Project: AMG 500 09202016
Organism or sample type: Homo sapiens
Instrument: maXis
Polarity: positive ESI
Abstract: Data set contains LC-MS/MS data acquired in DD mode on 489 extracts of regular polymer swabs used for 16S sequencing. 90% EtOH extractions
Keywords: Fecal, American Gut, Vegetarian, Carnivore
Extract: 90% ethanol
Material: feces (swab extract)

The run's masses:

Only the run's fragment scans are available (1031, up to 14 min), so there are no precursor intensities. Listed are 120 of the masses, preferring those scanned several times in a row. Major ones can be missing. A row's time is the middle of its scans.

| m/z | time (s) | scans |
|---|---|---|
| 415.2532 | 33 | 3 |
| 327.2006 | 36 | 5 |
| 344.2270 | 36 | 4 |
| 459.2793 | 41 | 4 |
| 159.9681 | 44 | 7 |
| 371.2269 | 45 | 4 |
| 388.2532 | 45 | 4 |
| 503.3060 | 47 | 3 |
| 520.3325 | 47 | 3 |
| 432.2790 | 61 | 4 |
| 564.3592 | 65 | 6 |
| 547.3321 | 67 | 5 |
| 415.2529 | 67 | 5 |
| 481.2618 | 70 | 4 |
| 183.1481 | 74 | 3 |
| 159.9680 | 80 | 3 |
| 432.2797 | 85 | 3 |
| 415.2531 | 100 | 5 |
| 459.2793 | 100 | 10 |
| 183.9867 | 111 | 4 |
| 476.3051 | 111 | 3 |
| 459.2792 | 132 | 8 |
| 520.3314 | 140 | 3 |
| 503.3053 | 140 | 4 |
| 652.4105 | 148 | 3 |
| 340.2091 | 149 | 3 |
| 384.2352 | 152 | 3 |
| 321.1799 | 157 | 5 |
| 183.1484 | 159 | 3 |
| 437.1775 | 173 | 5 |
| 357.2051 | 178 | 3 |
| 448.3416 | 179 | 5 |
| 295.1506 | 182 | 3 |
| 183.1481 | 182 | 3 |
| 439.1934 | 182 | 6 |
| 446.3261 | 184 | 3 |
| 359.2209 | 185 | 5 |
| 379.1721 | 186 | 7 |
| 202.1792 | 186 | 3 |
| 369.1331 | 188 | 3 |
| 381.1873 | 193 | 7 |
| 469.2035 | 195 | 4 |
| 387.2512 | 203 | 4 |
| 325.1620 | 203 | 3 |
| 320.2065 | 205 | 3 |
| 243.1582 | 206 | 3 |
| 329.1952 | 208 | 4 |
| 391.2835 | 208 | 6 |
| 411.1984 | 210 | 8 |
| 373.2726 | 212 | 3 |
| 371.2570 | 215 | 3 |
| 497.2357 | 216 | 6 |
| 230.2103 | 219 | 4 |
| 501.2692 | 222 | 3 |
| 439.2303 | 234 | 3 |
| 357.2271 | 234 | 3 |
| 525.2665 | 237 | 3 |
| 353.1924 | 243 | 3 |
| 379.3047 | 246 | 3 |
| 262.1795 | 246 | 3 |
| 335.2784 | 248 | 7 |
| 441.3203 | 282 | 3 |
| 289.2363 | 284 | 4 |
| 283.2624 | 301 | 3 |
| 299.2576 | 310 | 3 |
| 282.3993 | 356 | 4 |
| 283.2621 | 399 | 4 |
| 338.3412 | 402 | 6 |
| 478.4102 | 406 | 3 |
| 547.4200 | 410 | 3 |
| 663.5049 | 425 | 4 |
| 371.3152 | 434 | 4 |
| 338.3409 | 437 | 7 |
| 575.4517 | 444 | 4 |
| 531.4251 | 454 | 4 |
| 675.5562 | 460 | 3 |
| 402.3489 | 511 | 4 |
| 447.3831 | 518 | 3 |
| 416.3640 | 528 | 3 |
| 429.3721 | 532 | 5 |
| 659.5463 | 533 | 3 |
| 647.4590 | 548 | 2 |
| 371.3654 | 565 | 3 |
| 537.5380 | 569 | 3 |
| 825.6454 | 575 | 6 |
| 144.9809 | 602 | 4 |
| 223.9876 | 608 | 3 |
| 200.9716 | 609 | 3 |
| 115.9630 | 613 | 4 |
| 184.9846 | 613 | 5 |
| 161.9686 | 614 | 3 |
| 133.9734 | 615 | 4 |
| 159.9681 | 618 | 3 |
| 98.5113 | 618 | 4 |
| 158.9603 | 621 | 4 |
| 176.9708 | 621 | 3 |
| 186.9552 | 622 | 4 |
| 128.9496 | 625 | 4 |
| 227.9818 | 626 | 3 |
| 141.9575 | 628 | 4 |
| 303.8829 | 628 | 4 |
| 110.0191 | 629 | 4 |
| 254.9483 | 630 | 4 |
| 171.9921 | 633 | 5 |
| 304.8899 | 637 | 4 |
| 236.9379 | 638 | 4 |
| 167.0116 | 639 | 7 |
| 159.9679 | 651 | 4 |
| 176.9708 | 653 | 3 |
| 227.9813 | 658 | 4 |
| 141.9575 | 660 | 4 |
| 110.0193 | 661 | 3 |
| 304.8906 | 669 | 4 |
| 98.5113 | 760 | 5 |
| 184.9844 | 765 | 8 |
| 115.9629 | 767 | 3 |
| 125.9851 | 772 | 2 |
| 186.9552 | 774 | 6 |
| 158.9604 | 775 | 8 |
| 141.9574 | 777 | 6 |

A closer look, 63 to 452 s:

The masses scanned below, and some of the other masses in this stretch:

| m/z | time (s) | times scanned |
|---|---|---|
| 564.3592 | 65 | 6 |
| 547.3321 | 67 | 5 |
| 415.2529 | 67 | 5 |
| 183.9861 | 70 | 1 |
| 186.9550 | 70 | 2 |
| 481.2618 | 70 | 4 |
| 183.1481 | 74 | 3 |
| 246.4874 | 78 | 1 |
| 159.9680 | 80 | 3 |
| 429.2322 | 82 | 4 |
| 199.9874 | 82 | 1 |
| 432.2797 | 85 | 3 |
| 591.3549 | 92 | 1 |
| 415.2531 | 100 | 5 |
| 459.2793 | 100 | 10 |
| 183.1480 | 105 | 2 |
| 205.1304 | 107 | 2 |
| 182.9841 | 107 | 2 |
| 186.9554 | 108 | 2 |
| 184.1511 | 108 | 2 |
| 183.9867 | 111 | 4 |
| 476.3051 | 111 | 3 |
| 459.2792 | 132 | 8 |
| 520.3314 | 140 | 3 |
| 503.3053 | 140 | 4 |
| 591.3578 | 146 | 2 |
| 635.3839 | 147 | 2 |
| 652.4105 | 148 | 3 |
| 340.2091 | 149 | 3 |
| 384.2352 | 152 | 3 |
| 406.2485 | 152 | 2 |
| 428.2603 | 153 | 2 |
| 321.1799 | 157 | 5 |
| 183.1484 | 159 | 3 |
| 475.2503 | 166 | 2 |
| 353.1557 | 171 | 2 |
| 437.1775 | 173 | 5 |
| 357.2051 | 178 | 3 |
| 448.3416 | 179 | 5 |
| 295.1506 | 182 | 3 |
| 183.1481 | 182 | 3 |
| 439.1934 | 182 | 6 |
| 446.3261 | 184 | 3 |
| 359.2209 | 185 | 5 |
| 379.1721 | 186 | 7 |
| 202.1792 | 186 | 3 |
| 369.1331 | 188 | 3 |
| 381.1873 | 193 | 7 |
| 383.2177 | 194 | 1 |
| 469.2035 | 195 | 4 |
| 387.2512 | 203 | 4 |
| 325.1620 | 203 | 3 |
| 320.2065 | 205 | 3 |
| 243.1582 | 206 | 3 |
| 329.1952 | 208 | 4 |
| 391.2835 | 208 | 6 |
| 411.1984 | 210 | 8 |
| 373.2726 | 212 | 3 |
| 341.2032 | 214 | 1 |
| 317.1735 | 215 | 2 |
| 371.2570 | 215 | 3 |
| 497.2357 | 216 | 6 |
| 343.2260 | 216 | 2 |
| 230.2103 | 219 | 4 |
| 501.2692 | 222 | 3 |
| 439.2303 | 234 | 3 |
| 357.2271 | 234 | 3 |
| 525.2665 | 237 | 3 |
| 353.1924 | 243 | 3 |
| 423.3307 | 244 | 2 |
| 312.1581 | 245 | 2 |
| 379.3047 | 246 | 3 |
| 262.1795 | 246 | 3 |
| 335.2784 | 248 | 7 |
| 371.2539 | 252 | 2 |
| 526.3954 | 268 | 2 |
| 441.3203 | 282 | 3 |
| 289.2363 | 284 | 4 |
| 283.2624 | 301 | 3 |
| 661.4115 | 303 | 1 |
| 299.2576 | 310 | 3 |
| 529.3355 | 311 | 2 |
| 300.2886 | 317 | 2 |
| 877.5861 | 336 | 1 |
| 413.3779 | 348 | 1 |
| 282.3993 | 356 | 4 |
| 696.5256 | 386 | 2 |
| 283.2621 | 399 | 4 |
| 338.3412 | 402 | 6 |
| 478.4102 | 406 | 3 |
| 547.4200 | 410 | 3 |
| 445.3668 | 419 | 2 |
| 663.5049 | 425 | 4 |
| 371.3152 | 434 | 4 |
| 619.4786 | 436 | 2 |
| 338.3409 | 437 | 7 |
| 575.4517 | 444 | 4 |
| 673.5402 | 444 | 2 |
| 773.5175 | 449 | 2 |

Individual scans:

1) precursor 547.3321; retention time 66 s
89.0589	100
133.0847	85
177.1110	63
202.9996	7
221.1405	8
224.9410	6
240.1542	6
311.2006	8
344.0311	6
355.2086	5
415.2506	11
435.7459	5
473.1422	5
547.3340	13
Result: [M+H]+ of C24H50O13, probably dodecaethylene glycol, OCCOCCOCCOCCOCCOCCOCCOCCOCCOCCOCCOCCO. Estimated probability 0.83.
Annotated peaks:
- 89.0589: C4H9O2+ (*CCOCCO)
- 133.0847: C6H13O3+ (*CCOCCOCCO)
- 177.1110: C8H17O4+ (*CCOCCOCCOCCO)
- 415.2506: C18H39O10+ (*OCCOCCOCCOCCOCCOCCOCCOCCOCCO)
- 547.3340: C24H51O13+ (precursor)
Structure candidates for C24H50O13 [M+H]+, most likely first:
- dodecaethylene glycol, OCCOCCOCCOCCOCCOCCOCCOCCOCCOCCOCCOCCO (83%)
- OCCOCCOCCOCCOCCOCCCCOCCOCCOCCOCCOCCOO (4%)
- none of these (13%)

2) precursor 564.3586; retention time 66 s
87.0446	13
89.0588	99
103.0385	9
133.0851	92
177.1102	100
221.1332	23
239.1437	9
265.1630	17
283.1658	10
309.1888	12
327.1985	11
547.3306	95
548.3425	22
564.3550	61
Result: Comes out with scan 1, and the two masses fit one molecule, C24H50O13, as [M+H]+ there and [M+NH4]+ here. [M+NH4]+ of C24H50O13: dodecaethylene glycol, OCCOCCOCCOCCOCCOCCOCCOCCOCCOCCOCCOCCO. Estimated probability 0.93. Likely class: Organooxygen compounds.
Annotated peaks:
- 89.0588: C4H9O2+ (*CCOCCO)
- 103.0385: C4H7O3+
- 133.0851: C6H13O3+ (*CCOCCOCCO)
- 177.1102: C8H17O4+ (*CCOCCOCCOCCO)
- 265.1630: C12H25O6+ (*CCOCCOCCOCCOCCOCCO)
- 283.1658: C19H23O2+
- 309.1888: C14H29O7+ (*CCOCCOCCOCCOCCOCCOCCO)
- 327.1985: C14H31O8+ (*OCCOCCOCCOCCOCCOCCOCCO)
- 547.3306: C24H51O13+ (NH3 lost)
- 564.3550: C24H54NO13+ (precursor)
Structure candidates for C24H50O13 [M+NH4]+, most likely first:
- dodecaethylene glycol, OCCOCCOCCOCCOCCOCCOCCOCCOCCOCCOCCOCCO (93%)
- none of these (7%)

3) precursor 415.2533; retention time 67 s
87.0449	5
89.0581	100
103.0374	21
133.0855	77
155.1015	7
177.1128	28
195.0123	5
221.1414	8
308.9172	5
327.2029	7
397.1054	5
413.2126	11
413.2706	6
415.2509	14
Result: [M+H]+ of C18H38O10, probably Nonaethylene glycol, OCCOCCOCCOCCOCCOCCOCCOCCOCCO. Estimated probability 0.82. Likely class: Organooxygen compounds.
Annotated peaks:
- 89.0581: C4H9O2+ (*CCOCCO)
- 103.0374: C4H7O3+
- 133.0855: C6H13O3+ (*CCOCCOCCO)
- 195.0123: C5H7O8+
- 415.2509: C18H39O10+ (precursor)
Structure candidates for C18H38O10 [M+H]+, most likely first:
- Nonaethylene glycol, OCCOCCOCCOCCOCCOCCOCCOCCOCCO (82%)
- OCCOCCOCCOCC(COCCO)COCCOCCOCCO (4%)
- OCCOCCOCCOCCOCCOCC(O)CCC(CO)(CO)CO (3%)
- none of these (11%)

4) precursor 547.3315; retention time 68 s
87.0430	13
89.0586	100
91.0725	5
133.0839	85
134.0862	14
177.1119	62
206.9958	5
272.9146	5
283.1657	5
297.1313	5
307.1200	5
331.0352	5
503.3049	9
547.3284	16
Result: [M+H]+ of C24H50O13, probably dodecaethylene glycol, OCCOCCOCCOCCOCCOCCOCCOCCOCCOCCOCCOCCO. Estimated probability 0.78. Likely class: Organooxygen compounds. A better scan would help confirm this.
Annotated peaks:
- 87.0430: C4H7O2+
- 89.0586: C4H9O2+ (*CCOCCO)
- 133.0839: C6H13O3+ (*CCOCCOCCO)
- 283.1657: C19H23O2+
- 297.1313: C15H21O6+
- 547.3284: C24H51O13+ (precursor)
Structure candidates for C24H50O13 [M+H]+, most likely first:
- dodecaethylene glycol, OCCOCCOCCOCCOCCOCCOCCOCCOCCOCCOCCOCCO (78%)
- OCCOCCOCCOCCOCCOCCCCOCCOCCOCCOCCOCCOO (4%)
- none of these (18%)

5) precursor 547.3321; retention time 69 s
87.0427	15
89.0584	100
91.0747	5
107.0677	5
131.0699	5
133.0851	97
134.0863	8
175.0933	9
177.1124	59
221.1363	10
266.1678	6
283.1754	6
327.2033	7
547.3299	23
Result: [M+H]+ of C24H50O13, probably dodecaethylene glycol, OCCOCCOCCOCCOCCOCCOCCOCCOCCOCCOCCOCCO. A better scan would help confirm this. Estimated probability 0.77.
Annotated peaks:
- 87.0427: C4H7O2+
- 89.0584: C4H9O2+ (*CCOCCO)
- 91.0747: C4H11O2+ (*CCOCCO)
- 131.0699: C6H11O3+
- 133.0851: C6H13O3+ (*CCOCCOCCO)
- 221.1363: C10H21O5+ (*CCOCCOCCOCCOCCO)
- 547.3299: C24H51O13+ (precursor)
Structure candidates for C24H50O13 [M+H]+, most likely first:
- dodecaethylene glycol, OCCOCCOCCOCCOCCOCCOCCOCCOCCOCCOCCOCCO (77%)
- OCCOCCOCCOCCOCCOCCCCOCCOCCOCCOCCOCCOO (5%)
- none of these (18%)

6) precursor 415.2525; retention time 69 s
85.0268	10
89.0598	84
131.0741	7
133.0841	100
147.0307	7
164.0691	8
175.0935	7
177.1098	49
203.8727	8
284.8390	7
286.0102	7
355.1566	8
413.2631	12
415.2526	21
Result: [M+H]+ of C18H38O10, probably Nonaethylene glycol, OCCOCCOCCOCCOCCOCCOCCOCCOCCO. Estimated probability 0.79. Likely class: Organooxygen compounds.
Annotated peaks:
- 85.0268: C4H5O2+
- 89.0598: C4H9O2+ (*CCOCCO)
- 133.0841: C6H13O3+ (*CCOCCOCCO)
- 177.1098: C8H17O4+ (*CCOCCOCCOCCO)
- 415.2526: C18H39O10+ (precursor)
Structure candidates for C18H38O10 [M+H]+, most likely first:
- Nonaethylene glycol, OCCOCCOCCOCCOCCOCCOCCOCCOCCO (79%)
- OCCOCCOCCOCC(COCCO)COCCOCCOCCO (4%)
- COCOCOCCCOCOCCCOCOCCCOCCOCCO (3%)
- none of these (14%)

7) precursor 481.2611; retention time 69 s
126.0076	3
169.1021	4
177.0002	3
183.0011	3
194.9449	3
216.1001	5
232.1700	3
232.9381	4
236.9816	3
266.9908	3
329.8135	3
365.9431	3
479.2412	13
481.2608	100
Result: Best ion formula, uncertain: C20H42NaO11+. Another ion of the same compound would help confirm this.

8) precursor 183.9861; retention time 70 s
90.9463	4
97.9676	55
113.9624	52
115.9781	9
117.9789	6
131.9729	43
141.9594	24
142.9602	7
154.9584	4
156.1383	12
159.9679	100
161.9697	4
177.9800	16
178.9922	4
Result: Reads as inorganic or metal-containing ion. Estimated probability 0.80.

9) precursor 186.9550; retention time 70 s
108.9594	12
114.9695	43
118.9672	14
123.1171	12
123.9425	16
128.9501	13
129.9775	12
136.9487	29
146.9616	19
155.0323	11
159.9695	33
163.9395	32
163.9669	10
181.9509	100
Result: Reads as inorganic or metal-containing ion. Estimated probability 0.65.

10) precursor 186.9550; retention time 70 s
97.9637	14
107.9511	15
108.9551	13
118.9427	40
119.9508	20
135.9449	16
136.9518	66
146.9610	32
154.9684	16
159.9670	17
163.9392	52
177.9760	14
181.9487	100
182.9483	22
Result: Reads as inorganic or metal-containing ion. Estimated probability 0.80.

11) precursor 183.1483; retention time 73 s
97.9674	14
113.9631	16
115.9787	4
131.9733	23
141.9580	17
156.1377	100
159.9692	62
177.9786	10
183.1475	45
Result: C10H19N2O+; most likely C10H18N2O as [M+H]+. No structure assigned.

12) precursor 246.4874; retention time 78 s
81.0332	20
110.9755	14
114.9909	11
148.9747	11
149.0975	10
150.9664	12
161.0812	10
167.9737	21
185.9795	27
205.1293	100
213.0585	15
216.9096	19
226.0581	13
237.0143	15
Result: Not annotated.

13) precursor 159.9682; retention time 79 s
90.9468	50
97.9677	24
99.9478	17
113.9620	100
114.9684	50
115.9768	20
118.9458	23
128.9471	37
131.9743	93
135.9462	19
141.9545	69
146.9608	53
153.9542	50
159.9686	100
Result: Reads as inorganic or metal-containing ion. Estimated probability 0.80.

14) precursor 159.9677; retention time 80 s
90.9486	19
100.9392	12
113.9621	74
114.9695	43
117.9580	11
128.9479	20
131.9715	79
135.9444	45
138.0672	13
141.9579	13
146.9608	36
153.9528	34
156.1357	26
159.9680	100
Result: Reads as inorganic or metal-containing ion. Estimated probability 0.65.

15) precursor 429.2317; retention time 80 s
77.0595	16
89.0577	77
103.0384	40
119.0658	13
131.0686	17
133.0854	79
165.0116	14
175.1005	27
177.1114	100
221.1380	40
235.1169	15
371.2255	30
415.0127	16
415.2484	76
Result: Composition C18H37O11+; not identified further.

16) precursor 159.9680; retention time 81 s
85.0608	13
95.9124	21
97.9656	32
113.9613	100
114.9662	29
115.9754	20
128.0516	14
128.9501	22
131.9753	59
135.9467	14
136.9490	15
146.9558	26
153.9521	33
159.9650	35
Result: Reads as inorganic or metal-containing ion. Estimated probability 0.80.

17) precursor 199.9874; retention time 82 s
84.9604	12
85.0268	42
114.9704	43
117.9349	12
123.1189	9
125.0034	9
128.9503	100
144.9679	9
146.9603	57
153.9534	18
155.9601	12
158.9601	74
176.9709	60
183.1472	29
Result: Reads as inorganic or metal-containing ion. Estimated probability 0.80.

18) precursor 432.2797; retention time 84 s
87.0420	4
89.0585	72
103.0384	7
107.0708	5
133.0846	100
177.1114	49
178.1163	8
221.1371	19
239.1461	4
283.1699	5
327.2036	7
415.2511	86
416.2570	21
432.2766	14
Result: [M+NH4]+ of C18H38O10, probably Nonaethylene glycol, OCCOCCOCCOCCOCCOCCOCCOCCOCCO. Estimated probability 0.85.
Annotated peaks:
- 89.0585: C4H9O2+ (*CCOCCO)
- 103.0384: C4H7O3+
- 133.0846: C6H13O3+ (*CCOCCOCCO)
- 177.1114: C8H17O4+ (*CCOCCOCCOCCO)
- 221.1371: C10H21O5+ (*CCOCCOCCOCCOCCO)
- 239.1461: C10H23O6+ (*OCCOCCOCCOCCOCCO)
- 415.2511: C18H39O10+ (NH3 lost)
- 432.2766: C18H42NO10+ (precursor)
Structure candidates for C18H38O10 [M+NH4]+, most likely first:
- Nonaethylene glycol, OCCOCCOCCOCCOCCOCCOCCOCCOCCO (85%)
- none of these (15%)

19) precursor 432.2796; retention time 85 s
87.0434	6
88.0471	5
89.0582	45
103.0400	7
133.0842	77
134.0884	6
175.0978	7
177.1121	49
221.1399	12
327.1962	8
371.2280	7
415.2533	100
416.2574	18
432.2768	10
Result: Best ion formula, uncertain: C18H42NO10+. A better scan would help confirm this.

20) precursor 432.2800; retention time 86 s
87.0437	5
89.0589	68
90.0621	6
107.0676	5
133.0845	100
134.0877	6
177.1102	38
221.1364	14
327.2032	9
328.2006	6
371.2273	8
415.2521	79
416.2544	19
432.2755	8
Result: [M+NH4]+ of C18H38O10, probably Nonaethylene glycol, OCCOCCOCCOCCOCCOCCOCCOCCOCCO. Estimated probability 0.84. Likely class: Organooxygen compounds.
Annotated peaks:
- 87.0437: C4H7O2+
- 89.0589: C4H9O2+ (*CCOCCO)
- 133.0845: C6H13O3+ (*CCOCCOCCO)
- 177.1102: C8H17O4+ (*CCOCCOCCOCCO)
- 221.1364: C10H21O5+ (*CCOCCOCCOCCOCCO)
- 415.2521: C18H39O10+ (NH3 lost)
- 432.2755: C18H42NO10+ (precursor)
Structure candidates for C18H38O10 [M+NH4]+, most likely first:
- Nonaethylene glycol, OCCOCCOCCOCCOCCOCCOCCOCCOCCO (84%)
- none of these (16%)

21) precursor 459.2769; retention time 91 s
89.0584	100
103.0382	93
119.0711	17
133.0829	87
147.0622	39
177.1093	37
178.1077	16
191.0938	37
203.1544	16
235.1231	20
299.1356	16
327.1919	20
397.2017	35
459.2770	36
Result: Composition C20H43O11+; not identified further. A better scan would help confirm this. Much of the strong signal is not assigned to this ion.

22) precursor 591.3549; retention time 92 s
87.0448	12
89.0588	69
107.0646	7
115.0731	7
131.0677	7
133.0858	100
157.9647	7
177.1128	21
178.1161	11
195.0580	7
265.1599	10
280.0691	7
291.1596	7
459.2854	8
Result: [M+H]+ of C26H54O14, probably HO-PEG13-OH, OCCOCCOCCOCCOCCOCCOCCOCCOCCOCCOCCOCCOCCO. Estimated probability 0.82. Likely class: Organooxygen compounds.
Annotated peaks:
- 89.0588: C4H9O2+ (*CCOCCO)
- 133.0858: C6H13O3+ (*CCOCCOCCO)
Structure candidates for C26H54O14 [M+H]+, most likely first:
- HO-PEG13-OH, OCCOCCOCCOCCOCCOCCOCCOCCOCCOCCOCCOCCOCCO (82%)
- none of these (18%)

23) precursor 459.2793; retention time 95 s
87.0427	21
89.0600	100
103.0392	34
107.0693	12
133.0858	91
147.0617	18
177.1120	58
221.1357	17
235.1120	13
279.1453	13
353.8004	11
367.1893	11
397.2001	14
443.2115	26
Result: [M+H]+ of C20H42O11, probably decaethylene glycol, OCCOCCOCCOCCOCCOCCOCCOCCOCCOCCO. Estimated probability 0.79. Likely class: Organooxygen compounds.
Annotated peaks:
- 87.0427: C4H7O2+
- 89.0600: C4H9O2+ (*CCOCCO)
- 107.0693: C4H11O3+ (*OCCOCCO)
- 133.0858: C6H13O3+ (*CCOCCOCCO)
- 221.1357: C10H21O5+ (*CCOCCOCCOCCOCCO)
Structure candidates for C20H42O11 [M+H]+, most likely first:
- decaethylene glycol, OCCOCCOCCOCCOCCOCCOCCOCCOCCOCCO (79%)
- none of these (21%)

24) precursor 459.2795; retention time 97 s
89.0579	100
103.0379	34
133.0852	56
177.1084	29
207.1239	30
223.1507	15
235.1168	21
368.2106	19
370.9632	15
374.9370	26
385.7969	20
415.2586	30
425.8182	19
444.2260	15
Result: Composition C20H43O11+; not identified further. A better scan would help confirm this. Much of the strong signal is not assigned to this ion.

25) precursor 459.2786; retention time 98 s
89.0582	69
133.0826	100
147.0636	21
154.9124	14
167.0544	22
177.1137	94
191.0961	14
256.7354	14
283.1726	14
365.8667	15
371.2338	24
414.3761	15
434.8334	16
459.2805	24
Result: Composition C20H43O11+; not identified further. Much of the strong signal is not assigned to this ion.

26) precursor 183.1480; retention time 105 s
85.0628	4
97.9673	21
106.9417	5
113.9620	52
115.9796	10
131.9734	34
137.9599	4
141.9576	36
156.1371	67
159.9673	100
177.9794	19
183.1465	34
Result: C10H19N2O+; most likely C10H18N2O as [M+H]+. No structure assigned. Much of the strong signal is not assigned to this ion.

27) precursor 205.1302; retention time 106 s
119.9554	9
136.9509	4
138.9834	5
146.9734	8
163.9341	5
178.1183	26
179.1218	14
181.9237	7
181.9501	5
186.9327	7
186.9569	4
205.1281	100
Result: Elutes with scan 26, and together they fit one molecule, C10H18N2O, as [M+H]+ there and [M+Na]+ here. That would make the ion C10H18N2NaO+.

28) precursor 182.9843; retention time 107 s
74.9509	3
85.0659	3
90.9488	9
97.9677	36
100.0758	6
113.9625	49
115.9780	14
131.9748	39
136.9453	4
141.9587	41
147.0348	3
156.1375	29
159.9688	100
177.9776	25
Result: Reads as inorganic or metal-containing ion. Estimated probability 0.80.

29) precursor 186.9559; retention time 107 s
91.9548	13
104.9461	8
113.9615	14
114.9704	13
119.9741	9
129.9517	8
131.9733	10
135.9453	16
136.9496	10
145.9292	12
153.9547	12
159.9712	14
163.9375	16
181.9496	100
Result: Reads as inorganic or metal-containing ion. Estimated probability 0.65.

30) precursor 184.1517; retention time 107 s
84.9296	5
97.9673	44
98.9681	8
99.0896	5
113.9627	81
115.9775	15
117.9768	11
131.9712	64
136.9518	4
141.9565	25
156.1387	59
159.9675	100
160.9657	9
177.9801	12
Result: Best ion formula, uncertain: C10H19N2O+. What was isolated is the M+1 isotope of that ion.

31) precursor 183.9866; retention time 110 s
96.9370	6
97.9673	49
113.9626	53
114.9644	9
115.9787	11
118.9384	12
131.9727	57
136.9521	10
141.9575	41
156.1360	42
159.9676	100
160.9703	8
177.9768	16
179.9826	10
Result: Reads as inorganic or metal-containing ion. Estimated probability 0.80.

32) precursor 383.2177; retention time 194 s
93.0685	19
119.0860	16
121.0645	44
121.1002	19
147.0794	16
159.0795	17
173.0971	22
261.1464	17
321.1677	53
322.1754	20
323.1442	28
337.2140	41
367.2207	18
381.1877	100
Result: Best ion formula, uncertain: C22H32NaO4+.

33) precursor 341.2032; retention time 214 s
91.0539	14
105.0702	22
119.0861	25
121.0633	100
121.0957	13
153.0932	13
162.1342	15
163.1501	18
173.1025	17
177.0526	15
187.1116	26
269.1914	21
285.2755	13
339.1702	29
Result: Small ions: 121.0957 C4H13N2O2+, 91.0539 C7H7+.

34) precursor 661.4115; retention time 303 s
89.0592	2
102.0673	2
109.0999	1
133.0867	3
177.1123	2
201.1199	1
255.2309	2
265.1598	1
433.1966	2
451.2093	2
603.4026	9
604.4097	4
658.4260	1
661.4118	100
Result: C32H62NaO12+; most likely C32H62O12 as [M+Na]+. No structure assigned. Estimated probability 0.93. Likely class: Carboxylic acids and derivatives. A better scan would help confirm this.
Annotated peaks:
- 89.0592: C4H9O2+
- 109.0999: C8H13+
- 255.2309: C16H31O2+
- 451.2093: C18H36NaO11+
- 661.4118: C32H62NaO12+ (precursor)
Structure candidates for C32H62O12 [M+Na]+, most likely first:
- CCCCCCCCCCCCCC(=O)OCCOCCOCCOCCOCCOCCOCCOCCOCC(=O)O (in silico) (21%)
- none of these (79%)

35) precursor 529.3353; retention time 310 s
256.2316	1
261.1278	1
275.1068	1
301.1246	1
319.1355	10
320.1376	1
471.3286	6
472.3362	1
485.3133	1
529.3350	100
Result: Formula candidates: C26H50NaO9+ 0.10.

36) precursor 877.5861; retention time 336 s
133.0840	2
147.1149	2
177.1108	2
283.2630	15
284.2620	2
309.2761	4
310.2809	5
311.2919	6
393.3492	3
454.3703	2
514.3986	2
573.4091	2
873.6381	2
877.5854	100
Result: Small ions: 147.1149 C11H15+.

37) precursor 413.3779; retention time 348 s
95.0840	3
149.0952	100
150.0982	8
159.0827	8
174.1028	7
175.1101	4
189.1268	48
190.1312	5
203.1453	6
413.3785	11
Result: Tentatively alpha-Tocopherol, Cc1c(C)c2c(c(C)c1O)CCC(C)(CCCC(C)CCCC(C)CCCC(C)C)O2 or a related isomer (C29H50O2, [M+H-H2O]+). Estimated probability 0.60.
Annotated peaks:
- 149.0952: C10H13O+
- 189.1268: C13H17O+
- 413.3785: C29H49O+ (precursor)

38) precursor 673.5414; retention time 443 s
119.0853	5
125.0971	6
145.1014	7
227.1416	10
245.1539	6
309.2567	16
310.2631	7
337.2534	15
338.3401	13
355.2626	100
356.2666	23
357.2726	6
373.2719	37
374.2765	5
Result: C42H73O6+; most likely C42H72O6 as [M+H]+. No structure assigned.

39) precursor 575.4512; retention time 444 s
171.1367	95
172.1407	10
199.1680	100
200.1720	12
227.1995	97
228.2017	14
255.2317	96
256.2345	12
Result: Likely CCCCCCCCCCCC(=O)OCCOCCOCCOCCOCCOC(=O)CCCCCCCCC or a close isomer (C32H62O8, [M+H]+). Estimated probability 0.70. Likely class: Glycerolipids.
Annotated peaks:
- 171.1367: C10H19O2+
- 199.1680: C12H23O2+
- 227.1995: C14H27O2+

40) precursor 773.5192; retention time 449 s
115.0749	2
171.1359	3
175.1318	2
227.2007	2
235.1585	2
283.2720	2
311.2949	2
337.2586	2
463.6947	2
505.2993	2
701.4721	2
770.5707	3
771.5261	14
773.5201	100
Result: Small ions: 115.0749 C6H11O2+.

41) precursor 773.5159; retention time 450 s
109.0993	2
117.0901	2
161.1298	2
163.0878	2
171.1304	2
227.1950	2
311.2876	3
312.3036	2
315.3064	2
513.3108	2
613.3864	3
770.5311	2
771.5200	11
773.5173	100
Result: Small ions: 117.0901 C6H13O2+.

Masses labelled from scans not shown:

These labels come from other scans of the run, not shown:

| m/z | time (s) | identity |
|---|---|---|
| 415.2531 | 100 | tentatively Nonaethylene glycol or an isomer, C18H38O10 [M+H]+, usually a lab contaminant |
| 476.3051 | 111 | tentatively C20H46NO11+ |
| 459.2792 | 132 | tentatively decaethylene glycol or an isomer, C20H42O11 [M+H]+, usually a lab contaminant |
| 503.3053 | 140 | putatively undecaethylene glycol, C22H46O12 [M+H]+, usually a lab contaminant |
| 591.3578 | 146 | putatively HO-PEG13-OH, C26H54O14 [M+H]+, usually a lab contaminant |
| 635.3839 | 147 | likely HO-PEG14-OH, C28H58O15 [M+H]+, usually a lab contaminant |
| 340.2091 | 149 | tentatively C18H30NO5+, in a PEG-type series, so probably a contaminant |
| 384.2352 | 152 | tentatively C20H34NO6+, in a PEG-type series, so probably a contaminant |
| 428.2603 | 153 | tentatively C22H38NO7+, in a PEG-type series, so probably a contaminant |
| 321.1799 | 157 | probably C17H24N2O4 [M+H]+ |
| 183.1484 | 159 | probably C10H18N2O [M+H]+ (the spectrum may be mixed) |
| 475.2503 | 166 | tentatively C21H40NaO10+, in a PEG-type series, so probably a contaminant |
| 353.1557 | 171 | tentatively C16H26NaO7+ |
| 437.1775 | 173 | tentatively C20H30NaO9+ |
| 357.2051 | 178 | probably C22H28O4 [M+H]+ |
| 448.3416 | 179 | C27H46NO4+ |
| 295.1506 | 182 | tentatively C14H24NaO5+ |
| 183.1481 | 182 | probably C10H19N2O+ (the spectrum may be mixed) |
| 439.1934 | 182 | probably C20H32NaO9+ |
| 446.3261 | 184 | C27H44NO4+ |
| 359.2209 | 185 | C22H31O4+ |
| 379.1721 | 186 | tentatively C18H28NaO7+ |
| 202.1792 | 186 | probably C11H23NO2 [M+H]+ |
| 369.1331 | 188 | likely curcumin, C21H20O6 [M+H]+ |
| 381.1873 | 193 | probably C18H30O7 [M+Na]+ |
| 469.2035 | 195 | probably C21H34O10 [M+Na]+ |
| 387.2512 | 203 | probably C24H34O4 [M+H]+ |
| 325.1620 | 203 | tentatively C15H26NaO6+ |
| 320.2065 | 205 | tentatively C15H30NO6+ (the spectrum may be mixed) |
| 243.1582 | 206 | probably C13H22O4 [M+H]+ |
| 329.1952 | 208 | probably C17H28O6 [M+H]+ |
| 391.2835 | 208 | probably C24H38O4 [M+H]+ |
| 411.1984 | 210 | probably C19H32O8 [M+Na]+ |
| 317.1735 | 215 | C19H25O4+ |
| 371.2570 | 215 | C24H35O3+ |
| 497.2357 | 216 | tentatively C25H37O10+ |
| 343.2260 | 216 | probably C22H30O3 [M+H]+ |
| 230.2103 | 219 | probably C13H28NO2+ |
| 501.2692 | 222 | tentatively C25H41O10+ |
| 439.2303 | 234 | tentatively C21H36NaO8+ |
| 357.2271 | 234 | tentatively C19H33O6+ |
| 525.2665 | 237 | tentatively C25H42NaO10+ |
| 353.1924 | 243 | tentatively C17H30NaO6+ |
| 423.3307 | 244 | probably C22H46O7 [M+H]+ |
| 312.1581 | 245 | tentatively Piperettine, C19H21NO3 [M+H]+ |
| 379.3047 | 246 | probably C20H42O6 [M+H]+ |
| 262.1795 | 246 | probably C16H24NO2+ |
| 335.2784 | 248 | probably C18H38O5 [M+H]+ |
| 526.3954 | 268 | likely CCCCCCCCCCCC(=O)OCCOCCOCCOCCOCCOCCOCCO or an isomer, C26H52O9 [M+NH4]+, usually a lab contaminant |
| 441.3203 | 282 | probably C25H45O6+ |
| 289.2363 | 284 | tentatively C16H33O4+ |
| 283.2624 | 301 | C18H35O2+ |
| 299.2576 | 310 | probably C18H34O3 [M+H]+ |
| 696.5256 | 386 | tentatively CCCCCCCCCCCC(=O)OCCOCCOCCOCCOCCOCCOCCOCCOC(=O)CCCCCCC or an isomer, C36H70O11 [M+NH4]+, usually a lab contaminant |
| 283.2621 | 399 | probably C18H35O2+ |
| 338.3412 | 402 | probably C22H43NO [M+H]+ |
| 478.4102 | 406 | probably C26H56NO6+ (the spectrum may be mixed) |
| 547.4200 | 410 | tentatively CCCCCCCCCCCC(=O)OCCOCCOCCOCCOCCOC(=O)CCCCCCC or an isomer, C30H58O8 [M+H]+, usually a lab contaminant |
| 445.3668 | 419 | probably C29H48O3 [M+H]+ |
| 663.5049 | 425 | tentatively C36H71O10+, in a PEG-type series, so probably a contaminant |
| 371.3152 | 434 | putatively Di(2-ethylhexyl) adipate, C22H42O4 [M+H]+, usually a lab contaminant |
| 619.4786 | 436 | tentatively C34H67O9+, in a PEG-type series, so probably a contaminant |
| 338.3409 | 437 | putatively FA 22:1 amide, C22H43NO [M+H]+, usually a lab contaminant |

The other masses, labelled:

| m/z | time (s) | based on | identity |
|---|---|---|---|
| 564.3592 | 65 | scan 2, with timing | probably [M+NH4]+ of the molecule that gives 547.3321 (likely dodecaethylene glycol), usually a lab contaminant |
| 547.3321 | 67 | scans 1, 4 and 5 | likely dodecaethylene glycol, C24H50O13 [M+H]+, usually a lab contaminant |
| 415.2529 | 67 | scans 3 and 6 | likely Nonaethylene glycol, C18H38O10 [M+H]+, usually a lab contaminant |
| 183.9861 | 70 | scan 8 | probably an inorganic or metal-containing ion |
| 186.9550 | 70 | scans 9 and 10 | probably an inorganic or metal-containing ion |
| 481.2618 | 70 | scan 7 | tentatively C20H42NaO11+ |
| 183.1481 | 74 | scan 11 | probably C10H18N2O [M+H]+ |
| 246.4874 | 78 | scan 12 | unknown |
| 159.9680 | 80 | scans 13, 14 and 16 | probably an inorganic or metal-containing ion |
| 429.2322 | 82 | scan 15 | probably C18H37O11+ |
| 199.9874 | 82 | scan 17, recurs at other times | probably an inorganic or metal-containing ion (perhaps background, or a peak's tail) |
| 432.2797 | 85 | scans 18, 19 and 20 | likely Nonaethylene glycol, C18H38O10 [M+NH4]+, usually a lab contaminant |
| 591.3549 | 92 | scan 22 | likely HO-PEG13-OH, C26H54O14 [M+H]+, usually a lab contaminant |
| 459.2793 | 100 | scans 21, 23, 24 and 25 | likely decaethylene glycol, C20H42O11 [M+H]+, usually a lab contaminant |
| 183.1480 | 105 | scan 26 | probably C10H18N2O [M+H]+ (the spectrum may be mixed) |
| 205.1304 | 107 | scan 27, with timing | probably [M+Na]+ of the molecule that gives 183.1480 (C10H18N2O) |
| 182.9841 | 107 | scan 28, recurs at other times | probably an inorganic or metal-containing ion (perhaps background, or a peak's tail) |
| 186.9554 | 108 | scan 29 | probably an inorganic or metal-containing ion |
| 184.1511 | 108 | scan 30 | perhaps an isotope peak of C10H19N2O+ |
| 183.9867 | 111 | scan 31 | probably an inorganic or metal-containing ion |
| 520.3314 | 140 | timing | probably [M+NH4]+ of the molecule that gives 503.3053 (putatively undecaethylene glycol), usually a lab contaminant |
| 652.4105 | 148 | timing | probably [M+NH4]+ of the molecule that gives 635.3839 (likely HO-PEG14-OH), usually a lab contaminant |
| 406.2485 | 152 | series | likely an ethoxylated polymer, one of a series with steps of C2H4O |
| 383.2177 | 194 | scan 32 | tentatively C22H32NaO4+ |
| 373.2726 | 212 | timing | probably [M+H-H2O]+ of the molecule that gives 391.2835 (C24H38O4) |
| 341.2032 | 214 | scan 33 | unknown |
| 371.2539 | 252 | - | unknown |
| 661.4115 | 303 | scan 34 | probably C32H62O12 [M+Na]+ |
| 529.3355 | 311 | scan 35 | unknown |
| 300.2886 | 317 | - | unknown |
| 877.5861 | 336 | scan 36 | unknown |
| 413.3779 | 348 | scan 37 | tentatively alpha-Tocopherol or an isomer, C29H50O2 [M+H-H2O]+ |
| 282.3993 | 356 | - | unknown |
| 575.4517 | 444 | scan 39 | likely CCCCCCCCCCCC(=O)OCCOCCOCCOCCOCCOC(=O)CCCCCCCCC or an isomer, C32H62O8 [M+H]+, usually a lab contaminant |
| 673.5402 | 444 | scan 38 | probably C42H72O6 [M+H]+ |
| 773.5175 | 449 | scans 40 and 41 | unknown |

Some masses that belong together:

- At 67 s, 2 masses probably come from one molecule, likely dodecaethylene glycol (C24H50O13), usually a lab contaminant: 547.3321 [M+H]+ and 564.3592 [M+NH4]+.
- At 105 s, 2 masses probably come from one molecule, C10H18N2O: 183.1480 [M+H]+ and 205.1304 [M+Na]+.
- At 140 s, 2 masses probably come from one molecule, putatively undecaethylene glycol (C22H46O12), usually a lab contaminant: 503.3053 [M+H]+ and 520.3314 [M+NH4]+.
- At 147 s, 2 masses probably come from one molecule, likely HO-PEG14-OH (C28H58O15), usually a lab contaminant: 635.3839 [M+H]+ and 652.4105 [M+NH4]+.
- At 208 s, 2 masses probably come from one molecule, C24H38O4: 391.2835 [M+H]+ and 373.2726 [M+H-H2O]+.